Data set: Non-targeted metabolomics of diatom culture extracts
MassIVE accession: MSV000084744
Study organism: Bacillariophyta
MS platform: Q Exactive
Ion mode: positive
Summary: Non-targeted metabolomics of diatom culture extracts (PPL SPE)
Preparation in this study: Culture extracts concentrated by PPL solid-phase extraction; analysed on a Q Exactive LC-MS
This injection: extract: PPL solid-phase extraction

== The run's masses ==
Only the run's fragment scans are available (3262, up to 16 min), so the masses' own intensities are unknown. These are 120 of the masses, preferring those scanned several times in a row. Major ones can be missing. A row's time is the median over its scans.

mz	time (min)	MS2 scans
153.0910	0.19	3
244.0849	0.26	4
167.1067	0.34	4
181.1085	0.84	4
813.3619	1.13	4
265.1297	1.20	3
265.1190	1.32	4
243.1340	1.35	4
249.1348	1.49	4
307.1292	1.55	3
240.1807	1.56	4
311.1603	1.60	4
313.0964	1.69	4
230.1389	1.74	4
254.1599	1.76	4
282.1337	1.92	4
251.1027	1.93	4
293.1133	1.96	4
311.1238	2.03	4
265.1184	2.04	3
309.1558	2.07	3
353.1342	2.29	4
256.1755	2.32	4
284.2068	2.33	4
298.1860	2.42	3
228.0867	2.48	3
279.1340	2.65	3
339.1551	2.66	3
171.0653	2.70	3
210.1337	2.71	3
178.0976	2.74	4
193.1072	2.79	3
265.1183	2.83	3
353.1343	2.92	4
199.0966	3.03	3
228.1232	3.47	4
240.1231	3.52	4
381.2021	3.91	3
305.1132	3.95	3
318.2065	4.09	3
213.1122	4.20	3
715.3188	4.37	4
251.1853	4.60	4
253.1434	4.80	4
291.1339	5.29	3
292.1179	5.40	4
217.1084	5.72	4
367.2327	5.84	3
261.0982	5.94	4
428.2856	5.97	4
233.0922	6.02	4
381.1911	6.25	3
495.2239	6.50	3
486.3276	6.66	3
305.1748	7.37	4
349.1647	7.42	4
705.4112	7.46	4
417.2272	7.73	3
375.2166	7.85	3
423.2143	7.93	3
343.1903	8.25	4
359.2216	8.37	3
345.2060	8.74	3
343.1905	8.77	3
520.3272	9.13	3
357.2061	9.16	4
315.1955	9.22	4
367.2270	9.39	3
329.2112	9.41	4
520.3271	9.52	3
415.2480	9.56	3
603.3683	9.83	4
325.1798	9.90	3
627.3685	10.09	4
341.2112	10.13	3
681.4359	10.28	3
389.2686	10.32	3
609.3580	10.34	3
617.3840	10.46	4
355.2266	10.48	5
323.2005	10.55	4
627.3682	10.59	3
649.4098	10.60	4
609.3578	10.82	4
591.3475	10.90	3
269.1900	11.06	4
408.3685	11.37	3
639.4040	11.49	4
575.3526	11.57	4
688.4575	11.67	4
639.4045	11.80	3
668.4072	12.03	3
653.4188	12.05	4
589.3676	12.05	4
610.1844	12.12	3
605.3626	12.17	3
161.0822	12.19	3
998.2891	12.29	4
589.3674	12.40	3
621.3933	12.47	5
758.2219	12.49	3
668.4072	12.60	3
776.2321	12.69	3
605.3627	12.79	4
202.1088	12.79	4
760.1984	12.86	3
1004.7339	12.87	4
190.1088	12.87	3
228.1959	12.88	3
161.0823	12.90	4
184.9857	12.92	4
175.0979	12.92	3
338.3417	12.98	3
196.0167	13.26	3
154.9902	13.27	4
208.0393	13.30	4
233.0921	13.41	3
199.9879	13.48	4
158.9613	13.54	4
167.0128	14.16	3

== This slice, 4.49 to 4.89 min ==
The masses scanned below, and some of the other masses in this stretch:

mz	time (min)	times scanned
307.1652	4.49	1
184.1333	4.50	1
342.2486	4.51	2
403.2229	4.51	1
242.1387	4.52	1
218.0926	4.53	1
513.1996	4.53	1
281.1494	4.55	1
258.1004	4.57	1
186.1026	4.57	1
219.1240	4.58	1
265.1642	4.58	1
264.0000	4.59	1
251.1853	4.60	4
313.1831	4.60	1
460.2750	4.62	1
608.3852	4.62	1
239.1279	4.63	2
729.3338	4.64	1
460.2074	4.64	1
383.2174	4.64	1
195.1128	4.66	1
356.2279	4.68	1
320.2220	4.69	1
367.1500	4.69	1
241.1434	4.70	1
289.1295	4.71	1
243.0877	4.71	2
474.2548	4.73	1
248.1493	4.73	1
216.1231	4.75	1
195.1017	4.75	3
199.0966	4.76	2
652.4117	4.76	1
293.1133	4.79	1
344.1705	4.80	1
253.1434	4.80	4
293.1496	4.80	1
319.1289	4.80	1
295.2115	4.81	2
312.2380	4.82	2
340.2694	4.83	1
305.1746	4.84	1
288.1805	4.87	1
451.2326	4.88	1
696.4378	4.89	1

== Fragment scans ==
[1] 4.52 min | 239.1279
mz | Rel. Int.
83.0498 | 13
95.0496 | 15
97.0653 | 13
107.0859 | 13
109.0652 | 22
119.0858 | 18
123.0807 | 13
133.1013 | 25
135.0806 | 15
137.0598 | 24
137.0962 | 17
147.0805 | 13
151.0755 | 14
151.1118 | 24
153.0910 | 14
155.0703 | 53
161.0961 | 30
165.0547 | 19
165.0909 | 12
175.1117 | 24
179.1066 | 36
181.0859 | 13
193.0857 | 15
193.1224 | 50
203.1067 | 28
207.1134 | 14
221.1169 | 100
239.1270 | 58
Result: Ion formula C13H19O4+; adduct and structure open. Confidence 0.99.
Peaks:
83.0498 C5H7O+
95.0496 C6H7O+
97.0653 C6H9O+
107.0859 C8H11+
109.0652 C7H9O+
119.0858 C9H11+
137.0598 C8H9O2+
137.0962 C9H13O+
147.0805 C10H11O+ (C3H8O3 lost)
151.0755 C9H11O2+ (C4H8O2 lost)
151.1118 C10H15O+ (C3H4O3 lost)
153.0910 C9H13O2+ (C4H6O2 lost)
155.0703 C8H11O3+ (C5H8O lost)
161.0961 C11H13O+ (C2H6O3 lost)
165.0547 C9H9O3+ (C4H10O lost)
165.0909 C10H13O2+ (C3H6O2 lost)
175.1117 C12H15O+ (CH2O2 + H2O lost)
179.1066 C11H15O2+ (C2H4O2 lost)
181.0859 C10H13O3+ (C3H6O lost)
193.0857 C11H13O3+ (C2H6O lost)
193.1224 C12H17O2+ (CH2O2 lost)
203.1067 C13H15O2+ (2 H2O lost)
221.1169 C13H17O3+ (H2O lost)
239.1270 C13H19O4+ (precursor)

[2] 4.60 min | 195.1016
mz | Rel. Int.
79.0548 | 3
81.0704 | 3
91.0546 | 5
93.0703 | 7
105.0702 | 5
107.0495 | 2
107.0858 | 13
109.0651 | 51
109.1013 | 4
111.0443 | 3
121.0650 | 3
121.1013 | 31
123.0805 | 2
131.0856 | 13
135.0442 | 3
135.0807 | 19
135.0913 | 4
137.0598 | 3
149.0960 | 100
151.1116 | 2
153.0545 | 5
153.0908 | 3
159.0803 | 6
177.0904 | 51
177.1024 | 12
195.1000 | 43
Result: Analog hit: Terrecyclic Acid | C=C1C(=O)CC2C3CCC(C(=O)O)C12CC3(C)C | [M+H]+ | delta -54.0470 | -C4H6. Likely C11H14O3, observed as [M+H]+. Treat the relationship as a lead only.
Peaks:
79.0548 C6H7+
81.0704 C6H9+
91.0546 C7H7+
93.0703 C7H9+
105.0702 C8H9+ (C3H6O3 lost)
107.0495 C7H7O+ (C4H8O2 lost)
107.0858 C8H11+ (C3H4O3 lost)
109.0651 C7H9O+ (C4H6O2 lost)
111.0443 C6H7O2+ (C5H8O lost)
121.0650 C8H9O+ (C3H6O2 lost)
131.0856 C10H11+ (CH2O2 + H2O lost)
153.0908 C9H13O2+ (C2H2O lost)
159.0803 C11H11O+ (2 H2O lost)
177.0904 C11H13O2+ (H2O lost)
195.1000 C11H15O3+ (precursor)

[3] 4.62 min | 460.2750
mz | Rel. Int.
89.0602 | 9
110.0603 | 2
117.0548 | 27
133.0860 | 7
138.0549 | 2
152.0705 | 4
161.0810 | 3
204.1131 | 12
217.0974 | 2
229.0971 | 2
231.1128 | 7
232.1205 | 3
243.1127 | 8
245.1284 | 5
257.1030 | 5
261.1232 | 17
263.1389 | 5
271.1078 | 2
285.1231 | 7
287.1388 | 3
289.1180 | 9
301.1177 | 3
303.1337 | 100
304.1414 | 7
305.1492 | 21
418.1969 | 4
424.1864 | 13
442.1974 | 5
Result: Ion formula C19H42NO11+; adduct and structure open. This scan alone may not settle the call. Much of the strong signal is not assigned to this ion.

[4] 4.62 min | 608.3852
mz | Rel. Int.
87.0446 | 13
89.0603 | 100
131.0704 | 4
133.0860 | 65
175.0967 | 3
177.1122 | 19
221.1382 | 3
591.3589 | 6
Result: [M+NH4]+ of C26H54O14. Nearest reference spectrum HO-PEG13-OH, OCCOCCOCCOCCOCCOCCOCCOCCOCCOCCOCCOCCOCCO; the fit is partial, so an isomer is as likely.
Peaks:
87.0446 C4H7O2+
89.0603 C4H9O2+
177.1122 C8H17O4+
221.1382 C10H21O5+

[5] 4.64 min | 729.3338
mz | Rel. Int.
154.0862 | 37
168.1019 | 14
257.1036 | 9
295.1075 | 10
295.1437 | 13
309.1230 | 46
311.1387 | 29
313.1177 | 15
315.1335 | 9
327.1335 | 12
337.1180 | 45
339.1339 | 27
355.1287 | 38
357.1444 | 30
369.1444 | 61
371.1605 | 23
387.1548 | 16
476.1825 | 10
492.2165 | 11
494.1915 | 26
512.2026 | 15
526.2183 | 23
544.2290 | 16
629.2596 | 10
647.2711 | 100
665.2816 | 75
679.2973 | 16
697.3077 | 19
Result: Losses from the precursor: CH4O to 697.3077. By mass alone: 154.0862 C8H12NO2+. Formula: undetermined. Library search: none.

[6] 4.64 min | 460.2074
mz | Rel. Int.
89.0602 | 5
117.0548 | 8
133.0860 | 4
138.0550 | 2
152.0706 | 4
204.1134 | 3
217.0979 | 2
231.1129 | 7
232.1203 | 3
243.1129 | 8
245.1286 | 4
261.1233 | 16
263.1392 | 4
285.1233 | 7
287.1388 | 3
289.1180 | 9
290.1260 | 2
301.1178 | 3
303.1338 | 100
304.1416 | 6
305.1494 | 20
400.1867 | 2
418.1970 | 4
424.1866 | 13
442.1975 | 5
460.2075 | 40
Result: Losses from the precursor: 2 H2O to 424.1866. Tentative formulas, best first: C23H30N3O7+, score 0.74. Top candidate: [M+H]+ of C23H29N3O7. Assuming C23H30N3O7+: assigned ions: 442.1975 C23H28N3O6+, 424.1866 C23H26N3O5+, 305.1494 C16H21N2O4+, 303.1338 C16H19N2O4+, 289.1180 C15H17N2O4+, 285.1233 C16H17N2O3+, 263.1392 C14H19N2O3+, 261.1233 C14H17N2O3+, 245.1286 C14H17N2O2+, 243.1129 C14H15N2O2+, 231.1129 C13H15N2O2+, 152.0706 C8H10NO2+, 117.0548 C5H9O3+, 89.0602 C4H9O2+. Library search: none.

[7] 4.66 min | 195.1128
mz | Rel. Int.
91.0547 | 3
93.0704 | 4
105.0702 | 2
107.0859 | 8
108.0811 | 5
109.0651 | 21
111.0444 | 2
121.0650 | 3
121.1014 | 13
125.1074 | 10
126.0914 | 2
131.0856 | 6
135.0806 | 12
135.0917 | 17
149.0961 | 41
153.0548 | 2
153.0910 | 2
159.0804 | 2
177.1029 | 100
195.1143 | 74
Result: Ion formula C10H15N2O2+; adduct and structure open. Confidence 0.98.
Peaks:
93.0704 C7H9+
107.0859 C8H11+ (C2H4N2O2 lost)
108.0811 C7H10N+ (C3H5NO2 lost)
109.0651 C7H9O+ (C3H6N2O lost)
125.1074 C7H13N2+ (C3H2O2 lost)
177.1029 C10H13N2O+ (H2O lost)
195.1143 C10H15N2O2+ (precursor)

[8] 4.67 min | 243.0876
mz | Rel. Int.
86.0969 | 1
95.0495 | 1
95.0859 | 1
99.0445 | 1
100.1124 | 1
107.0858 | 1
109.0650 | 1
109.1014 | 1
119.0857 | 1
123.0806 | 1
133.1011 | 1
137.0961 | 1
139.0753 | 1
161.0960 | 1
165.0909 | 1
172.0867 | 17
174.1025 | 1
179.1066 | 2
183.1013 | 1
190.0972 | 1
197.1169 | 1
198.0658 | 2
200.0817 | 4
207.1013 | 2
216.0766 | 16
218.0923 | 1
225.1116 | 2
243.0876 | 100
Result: [M+H]+ of C12H10N4O2; probably lumichrome, Cc1cc2nc3[nH]c(=O)[nH]c(=O)c3nc2cc1C or a near isomer. Confidence 0.88.
Peaks:
99.0445 C5H7O2+
119.0857 C9H11+
172.0867 C10H10N3+ (C2HNO2 lost)
198.0658 C11H8N3O+ (CH3NO lost)
200.0817 C11H10N3O+ (HNCO lost)
216.0766 C11H10N3O2+ (HCN lost)
243.0876 C12H11N4O2+ (precursor)

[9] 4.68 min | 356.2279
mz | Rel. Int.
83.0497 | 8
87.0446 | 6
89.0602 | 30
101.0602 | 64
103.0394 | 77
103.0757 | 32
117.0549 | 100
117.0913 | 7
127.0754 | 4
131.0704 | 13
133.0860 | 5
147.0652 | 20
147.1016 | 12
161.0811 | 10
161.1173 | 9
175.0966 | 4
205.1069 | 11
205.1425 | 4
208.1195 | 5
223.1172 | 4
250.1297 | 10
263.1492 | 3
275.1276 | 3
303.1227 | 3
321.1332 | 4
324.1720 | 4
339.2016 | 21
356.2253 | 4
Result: C15H34NO8+; most likely C15H30O8 as [M+NH4]+. No structure assigned. Confidence 0.94.
Structure candidates for C15H30O8 [M+NH4]+, most likely first:
CCOCCOCCOCCOCCOCCOCC(=O)OC, p=0.18
COCCOCCOCCOCCOCCOCCC(=O)OC, p=0.09
CCOC(=O)COCCOCCOCCOCCOCCOC, p=0.03
not listed, p=0.70
Peaks:
83.0497 C5H7O+
87.0446 C4H7O2+
89.0602 C4H9O2+
101.0602 C5H9O2+
103.0394 C4H7O3+
103.0757 C5H11O2+
117.0549 C5H9O3+
117.0913 C6H13O2+
131.0704 C6H11O3+
147.0652 C6H11O4+
147.1016 C7H15O3+
161.0811 C7H13O4+
161.1173 C8H17O3+
223.1172 C9H19O6+
339.2016 C15H31O8+ (NH3 lost)
356.2253 C15H34NO8+ (precursor)

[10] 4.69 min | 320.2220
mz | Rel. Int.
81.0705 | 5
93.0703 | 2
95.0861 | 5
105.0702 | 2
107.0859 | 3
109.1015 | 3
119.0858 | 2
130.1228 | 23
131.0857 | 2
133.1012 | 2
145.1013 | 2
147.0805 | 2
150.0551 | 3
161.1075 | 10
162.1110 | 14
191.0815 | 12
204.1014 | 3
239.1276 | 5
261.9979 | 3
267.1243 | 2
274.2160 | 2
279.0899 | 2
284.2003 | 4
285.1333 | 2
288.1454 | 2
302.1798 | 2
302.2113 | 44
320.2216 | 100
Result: Ion formula C19H30NO3+; adduct and structure open. Confidence 1.00.
Peaks:
81.0705 C6H9+
93.0703 C7H9+
95.0861 C7H11+
105.0702 C8H9+
107.0859 C8H11+
109.1015 C8H13+
119.0858 C9H11+
130.1228 C7H16NO+
131.0857 C10H11+
147.0805 C10H11O+
150.0551 C8H8NO2+
204.1014 C12H14NO2+
274.2160 C18H28NO+ (CH2O2 lost)
284.2003 C19H26NO+ (2 H2O lost)
302.2113 C19H28NO2+ (H2O lost)
320.2216 C19H30NO3+ (precursor)

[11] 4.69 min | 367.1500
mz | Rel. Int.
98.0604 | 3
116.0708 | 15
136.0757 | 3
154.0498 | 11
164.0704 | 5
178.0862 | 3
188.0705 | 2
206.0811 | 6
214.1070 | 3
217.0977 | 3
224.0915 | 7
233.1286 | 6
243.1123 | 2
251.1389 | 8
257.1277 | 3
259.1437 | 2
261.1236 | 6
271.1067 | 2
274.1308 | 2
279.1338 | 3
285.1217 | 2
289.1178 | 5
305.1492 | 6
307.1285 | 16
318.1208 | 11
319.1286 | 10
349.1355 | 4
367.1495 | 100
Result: C17H23N2O7+; most likely C17H22N2O7 as [M+H]+. No structure assigned. Confidence 0.93.
Peaks:
98.0604 C5H8NO+
116.0708 C5H10NO2+
136.0757 C8H10NO+
154.0498 C7H8NO3+
164.0704 C9H10NO2+
178.0862 C10H12NO2+
188.0705 C11H10NO2+
206.0811 C11H12NO3+
214.1070 C10H16NO4+
217.0977 C12H13N2O2+
224.0915 C11H14NO4+
233.1286 C13H17N2O2+
243.1123 C14H15N2O2+
251.1389 C13H19N2O3+
259.1437 C15H19N2O2+
261.1236 C14H17N2O3+
274.1308 C15H18N2O3+•
279.1338 C14H19N2O4+ (C3H4O3 lost)
285.1217 C13H19NO6+•
289.1178 C15H17N2O4+ (C2H6O3 lost)
305.1492 C16H21N2O4+ (CH2O3 lost)
307.1285 C15H19N2O5+ (C2H4O2 lost)
318.1208 C16H18N2O5+•
319.1286 C16H19N2O5+ (CH4O2 lost)
367.1495 C17H23N2O7+ (precursor)

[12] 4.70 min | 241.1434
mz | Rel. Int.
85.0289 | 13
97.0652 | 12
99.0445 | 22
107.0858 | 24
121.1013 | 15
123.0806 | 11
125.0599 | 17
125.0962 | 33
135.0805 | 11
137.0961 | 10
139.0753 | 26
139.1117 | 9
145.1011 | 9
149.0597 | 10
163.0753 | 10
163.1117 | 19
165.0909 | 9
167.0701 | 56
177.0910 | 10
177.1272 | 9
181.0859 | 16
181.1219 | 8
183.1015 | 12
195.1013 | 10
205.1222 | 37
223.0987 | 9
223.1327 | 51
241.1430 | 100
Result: C13H21O4+; most likely C13H20O4 as [M+H]+. No structure assigned. Confidence 0.80.
Peaks:
85.0289 C4H5O2+
97.0652 C6H9O+
99.0445 C5H7O2+
107.0858 C8H11+
125.0599 C7H9O2+
125.0962 C8H13O+
137.0961 C9H13O+
139.0753 C8H11O2+
139.1117 C9H15O+
163.0753 C10H11O2+
163.1117 C11H15O+ (C2H6O3 lost)
165.0909 C10H13O2+ (C3H8O2 lost)
167.0701 C9H11O3+ (C4H10O lost)
177.0910 C11H13O2+
177.1272 C12H17O+ (CH2O2 + H2O lost)
181.0859 C10H13O3+ (C3H8O lost)
181.1219 C11H17O2+ (C2H4O2 lost)
183.1015 C10H15O3+ (C3H6O lost)
195.1013 C11H15O3+ (C2H6O lost)
205.1222 C13H17O2+ (2 H2O lost)
223.1327 C13H19O3+ (H2O lost)
241.1430 C13H21O4+ (precursor)

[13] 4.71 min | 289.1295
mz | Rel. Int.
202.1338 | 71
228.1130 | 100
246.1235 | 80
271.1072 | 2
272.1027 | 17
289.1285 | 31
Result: Ion formula C14H17N4O3+; adduct and structure open. Confidence 0.95.
Peaks:
202.1338 C12H16N3+ (C2HNO3 lost)
228.1130 C13H14N3O+ (CH3NO2 lost)
246.1235 C13H16N3O2+ (HNCO lost)
272.1027 C14H14N3O3+ (NH3 lost)
289.1285 C14H17N4O3+ (precursor)

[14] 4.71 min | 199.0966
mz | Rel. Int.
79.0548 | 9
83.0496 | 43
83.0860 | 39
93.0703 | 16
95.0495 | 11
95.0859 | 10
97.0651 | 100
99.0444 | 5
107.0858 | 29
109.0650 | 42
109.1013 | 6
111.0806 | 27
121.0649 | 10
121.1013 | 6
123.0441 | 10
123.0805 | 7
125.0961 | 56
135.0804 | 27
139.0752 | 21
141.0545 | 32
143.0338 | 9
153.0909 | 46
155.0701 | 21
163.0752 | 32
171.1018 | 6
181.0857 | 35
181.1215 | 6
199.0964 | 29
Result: Ion formula C10H15O4+; adduct and structure open. Confidence 1.00.
Peaks:
79.0548 C6H7+
83.0496 C5H7O+
83.0860 C6H11+
93.0703 C7H9+
95.0495 C6H7O+
95.0859 C7H11+
97.0651 C6H9O+
99.0444 C5H7O2+
107.0858 C8H11+ (C2H4O4 lost)
109.0650 C7H9O+ (C3H6O3 lost)
109.1013 C8H13+ (C2H2O4 lost)
111.0806 C7H11O+ (C3H4O3 lost)
121.0649 C8H9O+ (C2H6O3 lost)
123.0441 C7H7O2+ (C3H8O2 lost)
125.0961 C8H13O+ (C2H2O3 lost)
139.0752 C8H11O2+ (C2H4O2 lost)
141.0545 C7H9O3+ (C3H6O lost)
143.0338 C6H7O4+ (C4H8 lost)
153.0909 C9H13O2+ (CH2O2 lost)
155.0701 C8H11O3+ (C2H4O lost)
163.0752 C10H11O2+ (2 H2O lost)
171.1018 C9H15O3+ (CO lost)
181.0857 C10H13O3+ (H2O lost)
199.0964 C10H15O4+ (precursor)

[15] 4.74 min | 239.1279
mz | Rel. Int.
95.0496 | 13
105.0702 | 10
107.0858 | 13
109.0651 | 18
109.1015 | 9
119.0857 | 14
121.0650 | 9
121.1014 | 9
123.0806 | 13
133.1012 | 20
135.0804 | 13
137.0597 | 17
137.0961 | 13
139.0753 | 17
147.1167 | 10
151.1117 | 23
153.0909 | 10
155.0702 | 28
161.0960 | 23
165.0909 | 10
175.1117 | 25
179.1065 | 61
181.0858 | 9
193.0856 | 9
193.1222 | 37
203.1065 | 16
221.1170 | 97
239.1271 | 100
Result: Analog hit: artemisinin | CC1CCC2C(C)C(=O)OC3OC4(C)CCC1C32OO4 | [M+H-H2O]+ | delta -26.0157 | -C2H2. Ion formula C13H19O4+. The formula is firmer than the structure.
Peaks:
95.0496 C6H7O+
105.0702 C8H9+
107.0858 C8H11+
109.0651 C7H9O+
119.0857 C9H11+
121.0650 C8H9O+
137.0961 C9H13O+
139.0753 C8H11O2+
147.1167 C11H15+ (C2H4O4 lost)
151.1117 C10H15O+ (C3H4O3 lost)
153.0909 C9H13O2+ (C4H6O2 lost)
161.0960 C11H13O+ (C2H6O3 lost)
165.0909 C10H13O2+ (C3H6O2 lost)
175.1117 C12H15O+ (CH2O2 + H2O lost)
179.1065 C11H15O2+ (C2H4O2 lost)
181.0858 C10H13O3+ (C3H6O lost)
193.1222 C12H17O2+ (CH2O2 lost)
203.1065 C13H15O2+ (2 H2O lost)
221.1170 C13H17O3+ (H2O lost)
239.1271 C13H19O4+ (precursor)

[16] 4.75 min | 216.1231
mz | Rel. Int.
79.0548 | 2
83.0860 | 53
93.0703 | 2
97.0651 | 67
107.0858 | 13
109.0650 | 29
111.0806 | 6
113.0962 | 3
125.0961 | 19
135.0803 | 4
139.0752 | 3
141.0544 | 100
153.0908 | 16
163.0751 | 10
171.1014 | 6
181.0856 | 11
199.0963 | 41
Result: C10H18NO4+; most likely C10H14O4 as [M+NH4]+. No structure assigned. Confidence 0.98.
Peaks:
83.0860 C6H11+
97.0651 C6H9O+
107.0858 C8H11+
109.0650 C7H9O+
111.0806 C7H11O+
125.0961 C8H13O+ (C2H5NO3 lost)
141.0544 C7H9O3+ (C3H9NO lost)
153.0908 C9H13O2+ (CH5NO2 lost)
163.0751 C10H11O2+ (2 H2O + NH3 lost)
171.1014 C9H15O3+ (CH3NO lost)
181.0856 C10H13O3+ (H2O + NH3 lost)
199.0963 C10H15O4+ (NH3 lost)

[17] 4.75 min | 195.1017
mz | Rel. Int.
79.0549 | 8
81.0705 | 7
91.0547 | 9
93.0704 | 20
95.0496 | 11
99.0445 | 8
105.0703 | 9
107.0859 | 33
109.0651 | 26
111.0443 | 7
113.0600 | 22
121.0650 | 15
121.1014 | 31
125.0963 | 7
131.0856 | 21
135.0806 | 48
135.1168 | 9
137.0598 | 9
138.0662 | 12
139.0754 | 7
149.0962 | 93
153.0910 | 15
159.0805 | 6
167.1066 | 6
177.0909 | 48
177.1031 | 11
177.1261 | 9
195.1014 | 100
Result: Ion formula C11H15O3+; adduct and structure open. Confidence 1.00.
Peaks:
79.0549 C6H7+
81.0705 C6H9+
91.0547 C7H7+
93.0704 C7H9+
95.0496 C6H7O+
99.0445 C5H7O2+ (C6H8O lost)
105.0703 C8H9+ (C3H6O3 lost)
107.0859 C8H11+ (C3H4O3 lost)
109.0651 C7H9O+ (C4H6O2 lost)
111.0443 C6H7O2+ (C5H8O lost)
113.0600 C6H9O2+ (C5H6O lost)
121.0650 C8H9O+ (C3H6O2 lost)
125.0963 C8H13O+ (C3H2O2 lost)
131.0856 C10H11+ (CH2O2 + H2O lost)
137.0598 C8H9O2+ (C3H6O lost)
139.0754 C8H11O2+ (C3H4O lost)
153.0910 C9H13O2+ (C2H2O lost)
159.0805 C11H11O+ (2 H2O lost)
167.1066 C10H15O2+ (CO lost)
177.0909 C11H13O2+ (H2O lost)
195.1014 C11H15O3+ (precursor)

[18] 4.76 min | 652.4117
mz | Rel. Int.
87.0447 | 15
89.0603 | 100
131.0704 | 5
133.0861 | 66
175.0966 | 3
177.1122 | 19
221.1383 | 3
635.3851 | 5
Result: Formula C28H58O15, ion [M+NH4]+. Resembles HO-PEG14-OH (OCCOCCOCCOCCOCCOCCOCCOCCOCCOCCOCCOCCOCCOCCO) but not peak for peak; possibly an isomer.
Peaks:
87.0447 C4H7O2+
89.0603 C4H9O2+
131.0704 C6H11O3+
175.0966 C8H15O4+
177.1122 C8H17O4+
221.1383 C10H21O5+
635.3851 C28H59O15+ (NH3 lost)

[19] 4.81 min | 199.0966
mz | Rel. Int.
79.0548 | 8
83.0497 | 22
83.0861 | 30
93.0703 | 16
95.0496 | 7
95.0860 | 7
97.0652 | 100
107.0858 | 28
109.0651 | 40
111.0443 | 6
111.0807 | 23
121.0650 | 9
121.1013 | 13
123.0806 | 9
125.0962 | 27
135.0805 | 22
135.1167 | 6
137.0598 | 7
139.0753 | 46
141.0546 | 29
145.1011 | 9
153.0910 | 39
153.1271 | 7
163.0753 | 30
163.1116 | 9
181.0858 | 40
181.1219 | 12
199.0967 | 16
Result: Appears at about the same time as scan 16, and the two masses fit one molecule, C10H14O4, as [M+NH4]+ there and [M+H]+ here. The ion is then C10H15O4+.
Peaks:
79.0548 C6H7+
83.0497 C5H7O+
83.0861 C6H11+
93.0703 C7H9+
95.0496 C6H7O+
95.0860 C7H11+
97.0652 C6H9O+
107.0858 C8H11+ (C2H4O4 lost)
109.0651 C7H9O+ (C3H6O3 lost)
111.0443 C6H7O2+ (C4H8O2 lost)
111.0807 C7H11O+ (C3H4O3 lost)
121.0650 C8H9O+ (C2H6O3 lost)
125.0962 C8H13O+ (C2H2O3 lost)
137.0598 C8H9O2+ (C2H6O2 lost)
139.0753 C8H11O2+ (C2H4O2 lost)
141.0546 C7H9O3+ (C3H6O lost)
153.0910 C9H13O2+ (CH2O2 lost)
163.0753 C10H11O2+ (2 H2O lost)
181.0858 C10H13O3+ (H2O lost)
199.0967 C10H15O4+ (precursor)

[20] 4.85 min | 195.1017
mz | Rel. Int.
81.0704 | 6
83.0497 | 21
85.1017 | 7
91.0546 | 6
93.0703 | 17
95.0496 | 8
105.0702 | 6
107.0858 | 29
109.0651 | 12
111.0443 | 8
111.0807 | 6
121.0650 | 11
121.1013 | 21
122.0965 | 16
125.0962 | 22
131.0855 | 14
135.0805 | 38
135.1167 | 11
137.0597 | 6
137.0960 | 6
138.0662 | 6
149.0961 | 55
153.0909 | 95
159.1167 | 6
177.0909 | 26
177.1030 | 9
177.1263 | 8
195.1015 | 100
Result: Ion formula C11H15O3+; adduct and structure open. Confidence 1.00.
Peaks:
81.0704 C6H9+
83.0497 C5H7O+
91.0546 C7H7+
93.0703 C7H9+
95.0496 C6H7O+
105.0702 C8H9+ (C3H6O3 lost)
107.0858 C8H11+ (C3H4O3 lost)
109.0651 C7H9O+ (C4H6O2 lost)
111.0443 C6H7O2+ (C5H8O lost)
111.0807 C7H11O+ (C4H4O2 lost)
121.0650 C8H9O+ (C3H6O2 lost)
125.0962 C8H13O+ (C3H2O2 lost)
131.0855 C10H11+ (CH2O2 + H2O lost)
137.0597 C8H9O2+ (C3H6O lost)
137.0960 C9H13O+ (C2H2O2 lost)
153.0909 C9H13O2+ (C2H2O lost)
177.0909 C11H13O2+ (H2O lost)
195.1015 C11H15O3+ (precursor)

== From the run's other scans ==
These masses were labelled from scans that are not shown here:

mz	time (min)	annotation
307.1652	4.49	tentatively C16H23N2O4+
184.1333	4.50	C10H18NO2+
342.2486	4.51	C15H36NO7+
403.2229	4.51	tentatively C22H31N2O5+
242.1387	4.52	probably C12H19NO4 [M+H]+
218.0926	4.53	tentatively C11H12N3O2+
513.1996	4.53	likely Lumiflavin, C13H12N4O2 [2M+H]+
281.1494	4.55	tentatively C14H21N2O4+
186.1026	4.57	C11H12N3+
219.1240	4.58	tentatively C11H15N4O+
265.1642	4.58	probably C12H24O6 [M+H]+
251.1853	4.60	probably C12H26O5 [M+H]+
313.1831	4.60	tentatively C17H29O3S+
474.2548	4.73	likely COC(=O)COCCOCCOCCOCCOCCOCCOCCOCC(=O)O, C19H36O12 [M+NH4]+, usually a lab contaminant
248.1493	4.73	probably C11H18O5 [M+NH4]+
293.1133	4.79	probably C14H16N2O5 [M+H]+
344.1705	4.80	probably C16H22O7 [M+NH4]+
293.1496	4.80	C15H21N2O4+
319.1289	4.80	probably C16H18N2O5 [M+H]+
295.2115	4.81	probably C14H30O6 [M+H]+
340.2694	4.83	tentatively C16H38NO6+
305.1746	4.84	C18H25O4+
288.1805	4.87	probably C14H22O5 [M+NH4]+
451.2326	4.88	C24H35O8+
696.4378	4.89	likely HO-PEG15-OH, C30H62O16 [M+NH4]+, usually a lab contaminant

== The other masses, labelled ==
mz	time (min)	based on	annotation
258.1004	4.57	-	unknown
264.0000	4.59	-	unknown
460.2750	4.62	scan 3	probably C19H42NO11+ (the spectrum may be mixed)
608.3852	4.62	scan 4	tentatively HO-PEG13-OH or an isomer, C26H54O14 [M+NH4]+, usually a lab contaminant
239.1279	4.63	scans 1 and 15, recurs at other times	C13H19O4+ (perhaps background, or a peak's tail)
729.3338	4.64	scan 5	unknown
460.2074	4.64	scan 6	unknown
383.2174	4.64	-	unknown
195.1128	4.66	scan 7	C10H15N2O2+
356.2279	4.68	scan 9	probably C15H30O8 [M+NH4]+
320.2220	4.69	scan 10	C19H30NO3+
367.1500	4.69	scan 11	probably C17H22N2O7 [M+H]+
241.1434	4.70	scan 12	probably C13H20O4 [M+H]+
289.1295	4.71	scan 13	C14H17N4O3+
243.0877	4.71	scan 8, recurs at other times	likely lumichrome or an isomer, C12H10N4O2 [M+H]+ (perhaps background, or a peak's tail)
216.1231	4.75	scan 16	probably C10H14O4 [M+NH4]+
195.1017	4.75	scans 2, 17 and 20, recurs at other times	probably C11H14O3 [M+H]+ (perhaps background, or a peak's tail)
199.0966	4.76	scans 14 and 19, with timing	probably [M+H]+ of the molecule that gives 216.1231 (C10H14O4)
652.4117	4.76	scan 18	tentatively HO-PEG14-OH or an isomer, C28H58O15 [M+NH4]+, usually a lab contaminant
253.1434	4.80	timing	probably [M+H-H2O]+ of the molecule that gives 288.1805 (C14H22O5)
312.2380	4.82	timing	probably [M+NH4]+ of the molecule that gives 295.2115 (C14H30O6)

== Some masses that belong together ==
- At 4.75 min, 2 masses probably come from one molecule, C10H14O4: 216.1231 [M+NH4]+ and 199.0966 [M+H]+.
- At 4.81 min, 2 masses probably come from one molecule, C14H30O6: 295.2115 [M+H]+ and 312.2380 [M+NH4]+.
- At 4.87 min, 2 masses probably come from one molecule, C14H22O5: 288.1805 [M+NH4]+ and 253.1434 [M+H-H2O]+.